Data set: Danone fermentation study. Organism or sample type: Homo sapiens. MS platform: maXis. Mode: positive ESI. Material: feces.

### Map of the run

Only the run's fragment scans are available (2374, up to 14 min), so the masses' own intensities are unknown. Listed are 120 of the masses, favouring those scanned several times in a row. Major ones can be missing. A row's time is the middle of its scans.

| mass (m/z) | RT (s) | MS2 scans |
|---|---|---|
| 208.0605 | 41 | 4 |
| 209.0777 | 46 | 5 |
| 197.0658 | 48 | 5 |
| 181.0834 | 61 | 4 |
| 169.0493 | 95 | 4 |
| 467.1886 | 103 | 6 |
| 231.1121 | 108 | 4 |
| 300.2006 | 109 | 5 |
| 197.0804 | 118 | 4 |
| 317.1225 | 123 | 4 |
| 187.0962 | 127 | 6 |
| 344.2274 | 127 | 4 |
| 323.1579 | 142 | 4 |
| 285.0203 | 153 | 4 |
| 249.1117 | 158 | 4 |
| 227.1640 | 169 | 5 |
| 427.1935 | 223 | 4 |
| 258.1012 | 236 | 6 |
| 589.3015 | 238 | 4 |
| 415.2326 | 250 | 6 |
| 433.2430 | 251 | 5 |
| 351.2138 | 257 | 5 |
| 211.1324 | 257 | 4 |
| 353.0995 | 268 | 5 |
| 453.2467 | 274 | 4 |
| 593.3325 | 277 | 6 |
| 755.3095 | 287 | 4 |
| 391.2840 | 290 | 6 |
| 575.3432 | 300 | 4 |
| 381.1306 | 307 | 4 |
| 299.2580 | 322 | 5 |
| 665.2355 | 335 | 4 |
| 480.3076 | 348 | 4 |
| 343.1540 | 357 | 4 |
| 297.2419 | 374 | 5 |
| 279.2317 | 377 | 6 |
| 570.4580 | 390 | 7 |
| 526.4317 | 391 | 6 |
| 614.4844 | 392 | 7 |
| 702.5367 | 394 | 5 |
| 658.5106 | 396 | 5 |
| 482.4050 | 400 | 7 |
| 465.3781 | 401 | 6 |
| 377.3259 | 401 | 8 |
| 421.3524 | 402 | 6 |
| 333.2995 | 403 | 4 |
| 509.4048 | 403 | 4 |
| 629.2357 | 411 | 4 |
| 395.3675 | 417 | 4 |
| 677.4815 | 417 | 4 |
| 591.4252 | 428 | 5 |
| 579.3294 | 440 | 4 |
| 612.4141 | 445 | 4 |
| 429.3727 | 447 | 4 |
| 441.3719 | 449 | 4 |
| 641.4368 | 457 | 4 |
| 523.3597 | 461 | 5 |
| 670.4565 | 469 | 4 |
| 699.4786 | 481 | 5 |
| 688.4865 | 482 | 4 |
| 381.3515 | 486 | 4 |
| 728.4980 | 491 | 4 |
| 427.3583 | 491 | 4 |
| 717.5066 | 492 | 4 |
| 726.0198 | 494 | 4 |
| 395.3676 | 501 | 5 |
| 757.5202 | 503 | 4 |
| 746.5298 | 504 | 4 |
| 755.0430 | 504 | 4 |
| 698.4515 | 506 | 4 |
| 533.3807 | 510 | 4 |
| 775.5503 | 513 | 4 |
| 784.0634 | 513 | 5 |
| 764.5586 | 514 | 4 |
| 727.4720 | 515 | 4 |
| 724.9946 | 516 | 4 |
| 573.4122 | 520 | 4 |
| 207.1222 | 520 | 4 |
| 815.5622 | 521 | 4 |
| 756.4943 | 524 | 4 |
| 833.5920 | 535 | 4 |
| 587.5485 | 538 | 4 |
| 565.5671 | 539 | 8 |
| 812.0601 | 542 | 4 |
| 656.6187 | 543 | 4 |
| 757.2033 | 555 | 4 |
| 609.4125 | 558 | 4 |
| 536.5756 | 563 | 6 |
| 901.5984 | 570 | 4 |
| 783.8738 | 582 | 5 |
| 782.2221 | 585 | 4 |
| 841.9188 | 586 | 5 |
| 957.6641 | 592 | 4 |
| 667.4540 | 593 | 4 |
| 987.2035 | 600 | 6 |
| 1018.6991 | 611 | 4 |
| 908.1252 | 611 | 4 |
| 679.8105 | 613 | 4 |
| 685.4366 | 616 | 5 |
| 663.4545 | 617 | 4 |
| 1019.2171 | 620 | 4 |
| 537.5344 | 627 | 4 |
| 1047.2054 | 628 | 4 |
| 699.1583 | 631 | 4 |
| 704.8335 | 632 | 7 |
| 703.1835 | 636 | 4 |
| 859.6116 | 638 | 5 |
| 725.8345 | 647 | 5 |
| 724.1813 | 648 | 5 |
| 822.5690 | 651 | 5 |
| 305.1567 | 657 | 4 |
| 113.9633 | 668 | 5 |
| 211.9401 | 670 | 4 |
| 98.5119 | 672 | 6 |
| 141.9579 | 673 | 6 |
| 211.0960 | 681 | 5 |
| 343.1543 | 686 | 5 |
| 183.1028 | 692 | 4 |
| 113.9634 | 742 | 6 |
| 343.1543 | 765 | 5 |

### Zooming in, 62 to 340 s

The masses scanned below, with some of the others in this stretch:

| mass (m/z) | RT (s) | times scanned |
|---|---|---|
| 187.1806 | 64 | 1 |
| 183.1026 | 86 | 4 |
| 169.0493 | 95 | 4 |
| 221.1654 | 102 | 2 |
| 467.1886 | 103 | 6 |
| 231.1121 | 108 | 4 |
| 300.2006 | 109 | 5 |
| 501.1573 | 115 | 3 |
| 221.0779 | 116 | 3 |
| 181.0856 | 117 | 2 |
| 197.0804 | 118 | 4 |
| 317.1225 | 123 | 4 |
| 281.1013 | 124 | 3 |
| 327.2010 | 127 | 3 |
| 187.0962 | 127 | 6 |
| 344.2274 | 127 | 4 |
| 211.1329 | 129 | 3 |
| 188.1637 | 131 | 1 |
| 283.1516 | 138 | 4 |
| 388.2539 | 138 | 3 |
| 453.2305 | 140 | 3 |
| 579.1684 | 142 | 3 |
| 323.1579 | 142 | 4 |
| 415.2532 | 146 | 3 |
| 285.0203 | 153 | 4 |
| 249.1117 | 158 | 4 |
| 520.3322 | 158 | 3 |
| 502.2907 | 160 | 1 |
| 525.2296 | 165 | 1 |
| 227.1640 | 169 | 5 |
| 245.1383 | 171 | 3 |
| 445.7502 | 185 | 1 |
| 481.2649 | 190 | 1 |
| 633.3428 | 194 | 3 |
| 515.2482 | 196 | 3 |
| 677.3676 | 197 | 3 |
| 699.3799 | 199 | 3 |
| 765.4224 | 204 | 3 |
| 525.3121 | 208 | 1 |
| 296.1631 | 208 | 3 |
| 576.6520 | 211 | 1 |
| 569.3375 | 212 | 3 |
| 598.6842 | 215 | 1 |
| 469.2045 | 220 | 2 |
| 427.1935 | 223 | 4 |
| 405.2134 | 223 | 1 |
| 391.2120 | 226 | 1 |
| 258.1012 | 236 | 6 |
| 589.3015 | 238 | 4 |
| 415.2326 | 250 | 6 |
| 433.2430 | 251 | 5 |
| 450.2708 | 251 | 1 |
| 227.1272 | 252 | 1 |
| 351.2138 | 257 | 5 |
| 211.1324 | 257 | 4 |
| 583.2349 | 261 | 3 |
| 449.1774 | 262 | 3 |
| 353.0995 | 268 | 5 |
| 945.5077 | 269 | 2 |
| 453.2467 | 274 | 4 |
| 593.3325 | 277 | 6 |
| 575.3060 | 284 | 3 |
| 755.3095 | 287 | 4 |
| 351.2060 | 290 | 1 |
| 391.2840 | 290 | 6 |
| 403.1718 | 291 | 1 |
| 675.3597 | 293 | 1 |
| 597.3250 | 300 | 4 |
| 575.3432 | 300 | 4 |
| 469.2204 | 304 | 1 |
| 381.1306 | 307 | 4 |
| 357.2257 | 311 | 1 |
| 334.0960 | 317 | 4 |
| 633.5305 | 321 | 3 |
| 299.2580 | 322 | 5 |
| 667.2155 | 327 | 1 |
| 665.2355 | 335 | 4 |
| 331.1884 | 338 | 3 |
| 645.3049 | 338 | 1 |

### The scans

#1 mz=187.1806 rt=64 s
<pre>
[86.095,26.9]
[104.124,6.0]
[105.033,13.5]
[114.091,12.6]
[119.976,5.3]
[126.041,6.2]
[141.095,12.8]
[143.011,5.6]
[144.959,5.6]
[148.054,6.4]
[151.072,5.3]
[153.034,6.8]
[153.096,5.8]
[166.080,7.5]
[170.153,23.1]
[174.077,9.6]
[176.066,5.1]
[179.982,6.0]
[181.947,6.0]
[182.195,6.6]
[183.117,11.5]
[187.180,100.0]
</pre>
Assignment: Likely formula C10H22N2O ([M+H]+, ion C10H23N2O+).

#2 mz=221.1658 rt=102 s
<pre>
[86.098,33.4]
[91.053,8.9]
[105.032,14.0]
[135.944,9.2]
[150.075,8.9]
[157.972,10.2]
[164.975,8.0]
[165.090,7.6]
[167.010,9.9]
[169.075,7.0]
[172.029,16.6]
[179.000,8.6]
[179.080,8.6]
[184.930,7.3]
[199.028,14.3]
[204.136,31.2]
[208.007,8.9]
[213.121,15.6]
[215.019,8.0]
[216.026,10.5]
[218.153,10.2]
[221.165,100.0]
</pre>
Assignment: Fragments with one fitting formula: 91.053 C7H7+. Often a marker: 91.053 (benzyl or tropylium); isomers are possible.

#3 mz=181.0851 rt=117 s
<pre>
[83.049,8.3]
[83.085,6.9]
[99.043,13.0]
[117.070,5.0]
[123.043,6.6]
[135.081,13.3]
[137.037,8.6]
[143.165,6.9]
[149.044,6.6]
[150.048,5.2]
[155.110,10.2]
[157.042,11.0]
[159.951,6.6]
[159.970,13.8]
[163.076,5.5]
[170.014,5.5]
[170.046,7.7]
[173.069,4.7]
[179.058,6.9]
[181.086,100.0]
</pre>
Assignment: Best ion formula, uncertain: C10H13O3+. A better scan would help confirm this.

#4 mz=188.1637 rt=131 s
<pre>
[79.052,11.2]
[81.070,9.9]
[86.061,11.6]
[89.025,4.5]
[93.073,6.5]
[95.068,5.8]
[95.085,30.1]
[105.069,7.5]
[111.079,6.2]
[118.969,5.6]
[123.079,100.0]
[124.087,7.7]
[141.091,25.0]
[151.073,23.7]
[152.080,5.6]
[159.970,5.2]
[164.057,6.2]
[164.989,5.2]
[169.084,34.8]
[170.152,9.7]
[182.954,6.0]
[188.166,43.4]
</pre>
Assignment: No confident match or formula.

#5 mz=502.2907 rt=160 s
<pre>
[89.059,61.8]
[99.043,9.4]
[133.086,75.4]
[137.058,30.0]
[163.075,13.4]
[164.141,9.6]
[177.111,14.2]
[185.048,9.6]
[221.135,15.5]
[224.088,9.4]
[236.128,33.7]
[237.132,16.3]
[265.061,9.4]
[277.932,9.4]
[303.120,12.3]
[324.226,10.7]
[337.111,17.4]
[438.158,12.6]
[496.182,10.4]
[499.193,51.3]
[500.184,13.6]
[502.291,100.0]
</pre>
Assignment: Fragments with one fitting formula: 133.086 C6H13O3+, 89.059 C4H9O2+. Often a marker: 133.086 (polyethylene glycol unit), 89.059 (polyethylene glycol unit); isomers are possible.

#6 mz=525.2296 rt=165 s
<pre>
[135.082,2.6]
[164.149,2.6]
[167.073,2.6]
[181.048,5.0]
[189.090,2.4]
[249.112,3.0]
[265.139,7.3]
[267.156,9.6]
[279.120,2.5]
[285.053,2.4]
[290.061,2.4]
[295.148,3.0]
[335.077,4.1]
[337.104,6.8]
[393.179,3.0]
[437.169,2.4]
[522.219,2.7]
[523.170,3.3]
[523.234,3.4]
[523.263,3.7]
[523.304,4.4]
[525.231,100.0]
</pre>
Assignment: Ion formula C24H38NaO11+; adduct and structure open. This ion alone may not settle the call.

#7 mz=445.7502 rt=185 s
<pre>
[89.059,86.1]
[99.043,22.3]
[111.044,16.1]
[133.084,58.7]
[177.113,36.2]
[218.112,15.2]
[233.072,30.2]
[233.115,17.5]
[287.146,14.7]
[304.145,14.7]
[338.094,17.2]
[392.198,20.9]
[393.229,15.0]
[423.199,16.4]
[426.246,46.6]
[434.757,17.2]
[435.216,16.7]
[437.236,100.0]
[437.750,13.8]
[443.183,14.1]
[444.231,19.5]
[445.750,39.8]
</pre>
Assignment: Fragments with one fitting formula: 111.044 C6H7O2+, 99.043 C5H7O2+, 89.059 C4H9O2+. Often a marker: 89.059 (polyethylene glycol unit); isomers are possible.

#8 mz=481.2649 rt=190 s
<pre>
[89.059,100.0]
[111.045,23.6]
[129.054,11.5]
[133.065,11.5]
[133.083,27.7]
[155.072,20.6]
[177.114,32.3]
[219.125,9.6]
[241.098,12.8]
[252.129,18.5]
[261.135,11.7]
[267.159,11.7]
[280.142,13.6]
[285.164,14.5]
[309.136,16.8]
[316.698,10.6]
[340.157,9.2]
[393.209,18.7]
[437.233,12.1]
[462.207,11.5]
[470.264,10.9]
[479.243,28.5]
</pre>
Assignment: Fragments with one fitting formula: 129.054 C6H9O3+, 89.059 C4H9O2+. Often a marker: 89.059 (polyethylene glycol unit); isomers are possible.

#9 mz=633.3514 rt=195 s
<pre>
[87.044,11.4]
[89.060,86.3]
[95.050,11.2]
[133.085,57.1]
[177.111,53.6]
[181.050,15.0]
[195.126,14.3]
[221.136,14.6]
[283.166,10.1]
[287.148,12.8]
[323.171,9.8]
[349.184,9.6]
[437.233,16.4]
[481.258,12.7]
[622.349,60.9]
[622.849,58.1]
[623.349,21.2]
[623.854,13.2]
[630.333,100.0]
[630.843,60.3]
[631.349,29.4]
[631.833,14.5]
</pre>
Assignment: Fragments with one fitting formula: 133.085 C6H13O3+, 89.060 C4H9O2+, 87.044 C4H7O2+. Often a marker: 133.085 (polyethylene glycol unit), 89.060 (polyethylene glycol unit); isomers are possible.

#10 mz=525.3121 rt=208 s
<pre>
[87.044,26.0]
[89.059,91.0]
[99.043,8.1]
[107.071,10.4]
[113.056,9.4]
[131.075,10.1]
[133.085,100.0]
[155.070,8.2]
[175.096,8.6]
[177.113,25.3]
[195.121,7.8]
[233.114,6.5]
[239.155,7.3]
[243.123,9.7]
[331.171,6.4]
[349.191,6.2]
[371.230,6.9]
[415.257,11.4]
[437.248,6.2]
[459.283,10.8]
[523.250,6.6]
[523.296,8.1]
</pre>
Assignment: Fragments with one fitting formula: 155.070 C8H11O3+, 89.059 C4H9O2+, 87.044 C4H7O2+. Often a marker: 89.059 (polyethylene glycol unit); isomers are possible.

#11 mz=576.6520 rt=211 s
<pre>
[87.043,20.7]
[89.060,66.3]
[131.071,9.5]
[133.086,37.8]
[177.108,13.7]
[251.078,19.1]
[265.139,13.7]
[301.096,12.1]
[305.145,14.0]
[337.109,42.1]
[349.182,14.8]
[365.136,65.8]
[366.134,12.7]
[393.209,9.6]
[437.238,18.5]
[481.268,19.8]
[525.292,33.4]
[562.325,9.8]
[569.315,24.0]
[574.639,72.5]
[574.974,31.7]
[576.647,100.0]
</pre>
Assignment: Fragments with one fitting formula: 133.086 C6H13O3+, 89.060 C4H9O2+. Often a marker: 133.086 (polyethylene glycol unit), 89.060 (polyethylene glycol unit); isomers are possible.

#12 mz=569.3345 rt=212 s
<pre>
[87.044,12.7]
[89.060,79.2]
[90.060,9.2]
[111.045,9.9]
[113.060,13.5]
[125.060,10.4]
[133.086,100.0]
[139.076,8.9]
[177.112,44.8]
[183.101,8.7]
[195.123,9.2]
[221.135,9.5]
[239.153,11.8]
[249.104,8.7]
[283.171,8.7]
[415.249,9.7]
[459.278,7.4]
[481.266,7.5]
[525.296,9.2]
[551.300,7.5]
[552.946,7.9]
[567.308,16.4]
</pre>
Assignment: Fragments with one fitting formula: 133.086 C6H13O3+, 113.060 C6H9O2+, 89.060 C4H9O2+, 87.044 C4H7O2+. Often a marker: 133.086 (polyethylene glycol unit), 89.060 (polyethylene glycol unit); isomers are possible.

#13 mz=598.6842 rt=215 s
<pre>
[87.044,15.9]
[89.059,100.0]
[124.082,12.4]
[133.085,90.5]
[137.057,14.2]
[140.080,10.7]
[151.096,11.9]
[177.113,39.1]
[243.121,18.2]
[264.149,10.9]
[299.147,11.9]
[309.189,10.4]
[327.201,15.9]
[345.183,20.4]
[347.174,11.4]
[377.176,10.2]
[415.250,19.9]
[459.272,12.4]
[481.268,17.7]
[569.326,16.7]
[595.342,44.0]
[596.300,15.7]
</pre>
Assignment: Fragments with one fitting formula: 133.085 C6H13O3+, 89.059 C4H9O2+, 87.044 C4H7O2+. Often a marker: 133.085 (polyethylene glycol unit), 89.059 (polyethylene glycol unit); isomers are possible.

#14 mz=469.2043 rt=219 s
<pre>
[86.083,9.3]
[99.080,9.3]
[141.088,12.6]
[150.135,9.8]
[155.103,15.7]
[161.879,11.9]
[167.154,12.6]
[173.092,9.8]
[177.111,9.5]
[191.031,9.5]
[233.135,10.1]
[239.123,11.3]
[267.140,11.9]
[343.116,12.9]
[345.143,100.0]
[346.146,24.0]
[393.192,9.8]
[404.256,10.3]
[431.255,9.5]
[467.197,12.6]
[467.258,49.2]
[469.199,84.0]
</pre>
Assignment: Fragments with one fitting formula: 173.092 C7H13N2O3+, 167.154 C10H19N2+.

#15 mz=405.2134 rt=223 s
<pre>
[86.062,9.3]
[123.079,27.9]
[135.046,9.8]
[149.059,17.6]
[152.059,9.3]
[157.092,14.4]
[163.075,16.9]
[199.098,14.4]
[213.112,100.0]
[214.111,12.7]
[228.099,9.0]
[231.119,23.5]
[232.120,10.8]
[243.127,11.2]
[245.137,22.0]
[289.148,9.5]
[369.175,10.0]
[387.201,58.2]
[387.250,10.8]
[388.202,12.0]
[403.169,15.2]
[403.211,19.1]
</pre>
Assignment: Best ion formula, uncertain: C19H33O9+. A better scan would help confirm this.
Peaks: 387.201 C19H31O8+; 245.137 C12H21O5+; 213.112 C11H17O4+; 163.075 C10H11O2+; 149.059 C9H9O2+; 123.079 C8H11O+

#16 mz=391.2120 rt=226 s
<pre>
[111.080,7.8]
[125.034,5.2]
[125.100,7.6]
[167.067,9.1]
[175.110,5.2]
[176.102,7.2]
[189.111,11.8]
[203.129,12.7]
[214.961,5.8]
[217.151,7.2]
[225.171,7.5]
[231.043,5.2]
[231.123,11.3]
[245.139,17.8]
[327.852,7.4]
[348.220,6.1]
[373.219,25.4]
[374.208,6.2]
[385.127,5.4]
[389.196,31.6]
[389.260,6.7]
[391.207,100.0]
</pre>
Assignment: Fragments with one fitting formula: 125.034 C5H5N2O2+, 111.080 C7H11O+.

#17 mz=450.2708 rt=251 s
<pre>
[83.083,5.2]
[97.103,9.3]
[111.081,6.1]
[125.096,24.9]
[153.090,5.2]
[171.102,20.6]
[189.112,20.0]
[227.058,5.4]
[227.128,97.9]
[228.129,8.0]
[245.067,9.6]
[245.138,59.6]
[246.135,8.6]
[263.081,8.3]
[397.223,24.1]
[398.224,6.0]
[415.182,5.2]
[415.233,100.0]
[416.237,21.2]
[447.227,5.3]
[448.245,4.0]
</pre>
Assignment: Best ion formula, uncertain: C21H40NO9+.
Peaks: 415.233 C21H35O8+; 245.138 C12H21O5+; 227.128 C12H19O4+; 189.112 C9H17O4+; 171.102 C9H15O3+; 153.090 C9H13O2+; 125.096 C8H13O+

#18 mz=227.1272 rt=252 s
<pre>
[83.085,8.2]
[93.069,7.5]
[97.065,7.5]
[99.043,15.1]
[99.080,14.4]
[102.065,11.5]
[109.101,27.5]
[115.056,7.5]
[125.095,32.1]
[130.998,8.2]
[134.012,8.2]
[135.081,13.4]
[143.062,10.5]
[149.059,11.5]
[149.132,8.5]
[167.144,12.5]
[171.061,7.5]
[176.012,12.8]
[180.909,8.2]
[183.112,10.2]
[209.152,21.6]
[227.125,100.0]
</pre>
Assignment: Fragments with one fitting formula: 149.132 C11H17+, 109.101 C8H13+, 99.080 C6H11O+, 99.043 C5H7O2+, 83.085 C6H11+.

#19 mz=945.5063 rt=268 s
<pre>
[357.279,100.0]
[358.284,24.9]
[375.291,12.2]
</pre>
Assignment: Ion formula C48H81O14S2+; adduct and structure open.
Peaks: 375.291 C21H43O3S+; 357.279 C24H37O2+
Structure candidates for C24H40O7S [2M+H]+, most likely first: 0.13 Ursodeoxycholic acid 3-sulfate, CC(CCC(=O)O)C1CCC2C3C(O)CC4CC(OS(=O)(=O)O)CCC4(C)C3CCC12C; 0.12 CC(CCC(=O)O)C1CCC2C3CCC4CC(OS(=O)(=O)O)CCC4(C)C3CC(O)C12C; 0.06 deoxycholic acid 12-sulfate, CC(CCC(=O)O)C1CCC2C3CCC4CC(O)CCC4(C)C3CC(OS(=O)(=O)O)C12C; 0.04 Chenodeoxycholic acid sulfate, CC(CCC(=O)O)C1CCC2C3C(OS(=O)(=O)O)CC4CC(O)CCC4(C)C3CCC12C; 0.65 other

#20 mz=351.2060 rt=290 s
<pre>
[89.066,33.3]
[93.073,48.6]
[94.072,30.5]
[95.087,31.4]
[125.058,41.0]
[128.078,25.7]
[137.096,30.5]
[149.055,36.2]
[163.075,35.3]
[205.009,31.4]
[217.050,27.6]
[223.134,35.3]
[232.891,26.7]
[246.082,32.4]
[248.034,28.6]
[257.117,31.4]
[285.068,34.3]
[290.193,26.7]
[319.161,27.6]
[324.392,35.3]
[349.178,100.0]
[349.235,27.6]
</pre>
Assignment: Fragments with one fitting formula: 137.096 C9H13O+.

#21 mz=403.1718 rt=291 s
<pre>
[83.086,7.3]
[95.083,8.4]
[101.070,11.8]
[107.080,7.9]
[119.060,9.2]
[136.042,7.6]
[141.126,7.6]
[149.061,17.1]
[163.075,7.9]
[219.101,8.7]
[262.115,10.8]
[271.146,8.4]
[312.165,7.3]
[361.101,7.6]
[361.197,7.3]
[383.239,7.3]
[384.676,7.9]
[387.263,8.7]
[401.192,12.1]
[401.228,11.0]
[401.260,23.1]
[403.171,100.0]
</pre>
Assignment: Fragments with one fitting formula: 119.060 C7H7N2+.

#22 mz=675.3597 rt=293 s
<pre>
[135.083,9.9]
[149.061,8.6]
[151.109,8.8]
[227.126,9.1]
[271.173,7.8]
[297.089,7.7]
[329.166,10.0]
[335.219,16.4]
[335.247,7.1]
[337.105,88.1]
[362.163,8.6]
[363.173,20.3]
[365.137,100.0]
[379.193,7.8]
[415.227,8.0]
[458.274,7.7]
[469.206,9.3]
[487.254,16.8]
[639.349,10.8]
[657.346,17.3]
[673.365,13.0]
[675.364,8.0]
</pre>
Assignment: Best formula C36H47FN8O2S as [M+H]+; not identified further.
Peaks: 675.364 C36H48FN8O2S+ (precursor); 657.346 C36H46FN8OS+; 458.274 C25H37FN5S+; 379.193 C22H27N4S+; 297.089 C14H10FN6O+; 227.126 C13H20FS+; 135.083 C6H15OS+

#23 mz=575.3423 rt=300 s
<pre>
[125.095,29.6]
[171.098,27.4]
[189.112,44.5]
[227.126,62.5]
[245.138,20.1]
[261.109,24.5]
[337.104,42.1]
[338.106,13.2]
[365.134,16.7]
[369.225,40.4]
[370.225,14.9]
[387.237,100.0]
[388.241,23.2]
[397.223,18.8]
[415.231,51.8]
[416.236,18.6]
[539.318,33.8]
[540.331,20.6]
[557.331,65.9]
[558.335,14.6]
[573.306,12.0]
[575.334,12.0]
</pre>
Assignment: Likely formula C29H50O11 ([M+H]+, ion C29H51O11+).
Peaks: 575.334 C29H51O11+ (precursor); 557.331 C29H49O10+; 539.318 C29H47O9+; 415.231 C21H35O8+; 387.237 C20H35O7+; 369.225 C20H33O6+; 245.138 C12H21O5+; 227.126 C12H19O4+; 189.112 C9H17O4+; 125.095 C8H13O+

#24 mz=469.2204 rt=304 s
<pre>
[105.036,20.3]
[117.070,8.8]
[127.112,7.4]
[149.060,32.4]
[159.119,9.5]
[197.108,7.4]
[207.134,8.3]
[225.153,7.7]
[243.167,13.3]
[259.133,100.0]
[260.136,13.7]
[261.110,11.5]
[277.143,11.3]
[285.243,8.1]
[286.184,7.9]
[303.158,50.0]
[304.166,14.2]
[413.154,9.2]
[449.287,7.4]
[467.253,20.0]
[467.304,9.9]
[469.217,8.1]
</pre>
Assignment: Fragments with one fitting formula: 127.112 C8H15O+, 117.070 C9H9+.

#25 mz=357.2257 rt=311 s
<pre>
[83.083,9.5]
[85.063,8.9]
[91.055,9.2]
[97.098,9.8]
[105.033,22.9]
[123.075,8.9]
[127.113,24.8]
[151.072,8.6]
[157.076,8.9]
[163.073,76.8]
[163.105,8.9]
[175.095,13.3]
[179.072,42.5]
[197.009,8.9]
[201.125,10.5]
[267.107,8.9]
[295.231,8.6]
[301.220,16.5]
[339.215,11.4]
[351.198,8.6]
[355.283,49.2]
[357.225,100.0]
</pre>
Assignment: Precursor loses H2O to 339.215. Fragments with one fitting formula: 157.076 C10H9N2+.

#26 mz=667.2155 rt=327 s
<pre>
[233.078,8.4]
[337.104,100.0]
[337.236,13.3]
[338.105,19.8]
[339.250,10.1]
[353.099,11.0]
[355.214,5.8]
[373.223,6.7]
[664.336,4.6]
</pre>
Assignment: Candidate ion formulas, none certain: C24H40N2NaO18+ 0.08.

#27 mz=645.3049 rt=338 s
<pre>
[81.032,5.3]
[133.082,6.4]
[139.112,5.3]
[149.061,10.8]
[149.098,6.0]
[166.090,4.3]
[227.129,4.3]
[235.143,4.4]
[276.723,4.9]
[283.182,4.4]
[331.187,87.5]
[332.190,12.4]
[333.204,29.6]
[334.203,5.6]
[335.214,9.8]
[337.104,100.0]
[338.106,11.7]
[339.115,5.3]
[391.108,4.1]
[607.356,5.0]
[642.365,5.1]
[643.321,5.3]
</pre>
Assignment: Candidate ion formulas, none certain: C34H44F3N4O3S+ 0.09.

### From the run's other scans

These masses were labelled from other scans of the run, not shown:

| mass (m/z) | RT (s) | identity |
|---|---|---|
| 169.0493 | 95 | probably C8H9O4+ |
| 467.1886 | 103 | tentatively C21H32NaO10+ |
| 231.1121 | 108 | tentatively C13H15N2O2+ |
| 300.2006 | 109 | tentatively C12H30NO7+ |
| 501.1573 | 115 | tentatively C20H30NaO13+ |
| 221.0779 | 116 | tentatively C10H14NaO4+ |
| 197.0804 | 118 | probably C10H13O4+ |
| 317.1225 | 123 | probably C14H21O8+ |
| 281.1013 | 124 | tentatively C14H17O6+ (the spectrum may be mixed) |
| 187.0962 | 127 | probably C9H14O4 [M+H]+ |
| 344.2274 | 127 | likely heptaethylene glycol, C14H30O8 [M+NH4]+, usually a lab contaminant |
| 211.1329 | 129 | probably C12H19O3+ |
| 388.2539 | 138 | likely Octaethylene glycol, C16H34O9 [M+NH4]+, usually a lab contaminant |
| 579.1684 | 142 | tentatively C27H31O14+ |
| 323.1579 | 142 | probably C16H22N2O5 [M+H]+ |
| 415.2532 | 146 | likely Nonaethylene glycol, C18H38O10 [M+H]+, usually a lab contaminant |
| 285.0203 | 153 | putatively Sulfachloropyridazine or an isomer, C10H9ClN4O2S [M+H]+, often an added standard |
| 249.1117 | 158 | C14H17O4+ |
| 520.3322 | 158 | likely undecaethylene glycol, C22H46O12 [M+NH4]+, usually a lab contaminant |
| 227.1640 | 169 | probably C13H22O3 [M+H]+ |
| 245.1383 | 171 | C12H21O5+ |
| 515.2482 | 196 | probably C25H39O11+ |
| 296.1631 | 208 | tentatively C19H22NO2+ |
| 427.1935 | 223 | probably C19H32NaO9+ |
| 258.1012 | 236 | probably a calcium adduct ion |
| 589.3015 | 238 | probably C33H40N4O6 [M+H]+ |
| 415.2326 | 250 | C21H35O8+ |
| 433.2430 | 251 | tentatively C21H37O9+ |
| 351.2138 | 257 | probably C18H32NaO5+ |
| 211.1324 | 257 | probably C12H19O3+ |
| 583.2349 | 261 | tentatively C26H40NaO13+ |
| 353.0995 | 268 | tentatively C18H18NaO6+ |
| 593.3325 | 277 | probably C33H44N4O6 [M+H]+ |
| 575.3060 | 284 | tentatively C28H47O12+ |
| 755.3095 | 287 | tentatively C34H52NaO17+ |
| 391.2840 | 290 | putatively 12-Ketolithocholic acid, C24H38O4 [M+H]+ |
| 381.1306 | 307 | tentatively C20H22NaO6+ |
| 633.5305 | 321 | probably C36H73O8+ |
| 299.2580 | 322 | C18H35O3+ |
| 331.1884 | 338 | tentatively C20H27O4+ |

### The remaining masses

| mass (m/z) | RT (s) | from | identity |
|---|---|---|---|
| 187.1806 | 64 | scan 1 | probably C10H22N2O [M+H]+ |
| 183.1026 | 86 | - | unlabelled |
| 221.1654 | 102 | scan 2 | unlabelled |
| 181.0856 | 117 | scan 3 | tentatively C10H13O3+ |
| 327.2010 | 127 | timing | probably [M+H]+ of the molecule that gives 344.2274 (likely heptaethylene glycol), usually a lab contaminant |
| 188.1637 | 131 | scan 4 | unlabelled |
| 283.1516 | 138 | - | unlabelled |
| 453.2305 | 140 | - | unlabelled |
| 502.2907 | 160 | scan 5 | unlabelled |
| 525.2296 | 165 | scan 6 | probably C24H38NaO11+ |
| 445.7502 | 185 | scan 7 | unlabelled |
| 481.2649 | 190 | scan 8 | unlabelled |
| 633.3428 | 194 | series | likely an ethoxylated polymer, in a series 44.026 Da apart in neutral mass |
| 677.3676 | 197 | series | likely an ethoxylated polymer, in a series 44.026 Da apart in neutral mass |
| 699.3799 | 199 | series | likely an ethoxylated polymer, in a series 44.026 Da apart in neutral mass |
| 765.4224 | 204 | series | likely an ethoxylated polymer, in a series 44.026 Da apart in neutral mass |
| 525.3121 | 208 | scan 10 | unlabelled |
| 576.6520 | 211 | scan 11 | unlabelled |
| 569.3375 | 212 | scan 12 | unlabelled |
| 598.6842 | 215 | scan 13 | unlabelled |
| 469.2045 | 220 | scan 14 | unlabelled |
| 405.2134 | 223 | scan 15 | tentatively C19H33O9+ |
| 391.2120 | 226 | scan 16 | unlabelled |
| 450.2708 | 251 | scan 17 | tentatively C21H40NO9+ |
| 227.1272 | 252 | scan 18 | unlabelled |
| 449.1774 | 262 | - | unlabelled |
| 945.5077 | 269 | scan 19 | C48H81O14S2+ |
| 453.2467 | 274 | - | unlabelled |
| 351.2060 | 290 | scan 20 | unlabelled |
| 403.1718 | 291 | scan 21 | unlabelled |
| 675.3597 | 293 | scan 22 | probably C36H47FN8O2S [M+H]+ |
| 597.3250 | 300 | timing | probably [M+Na]+ of the molecule that gives 575.3432 (C29H50O11) |
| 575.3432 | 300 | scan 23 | probably C29H50O11 [M+H]+ |
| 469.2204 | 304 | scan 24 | unlabelled |
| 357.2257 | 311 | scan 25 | unlabelled |
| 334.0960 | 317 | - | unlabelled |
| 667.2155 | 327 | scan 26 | unlabelled |
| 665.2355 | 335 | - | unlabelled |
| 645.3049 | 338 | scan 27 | unlabelled |

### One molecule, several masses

- At 127 s, 2 masses probably come from one molecule, likely heptaethylene glycol (C14H30O8), usually a lab contaminant: 344.2274 [M+NH4]+ and 327.2010 [M+H]+.
- At 300 s, 2 masses probably come from one molecule, C29H50O11: 575.3432 [M+H]+ and 597.3250 [M+Na]+.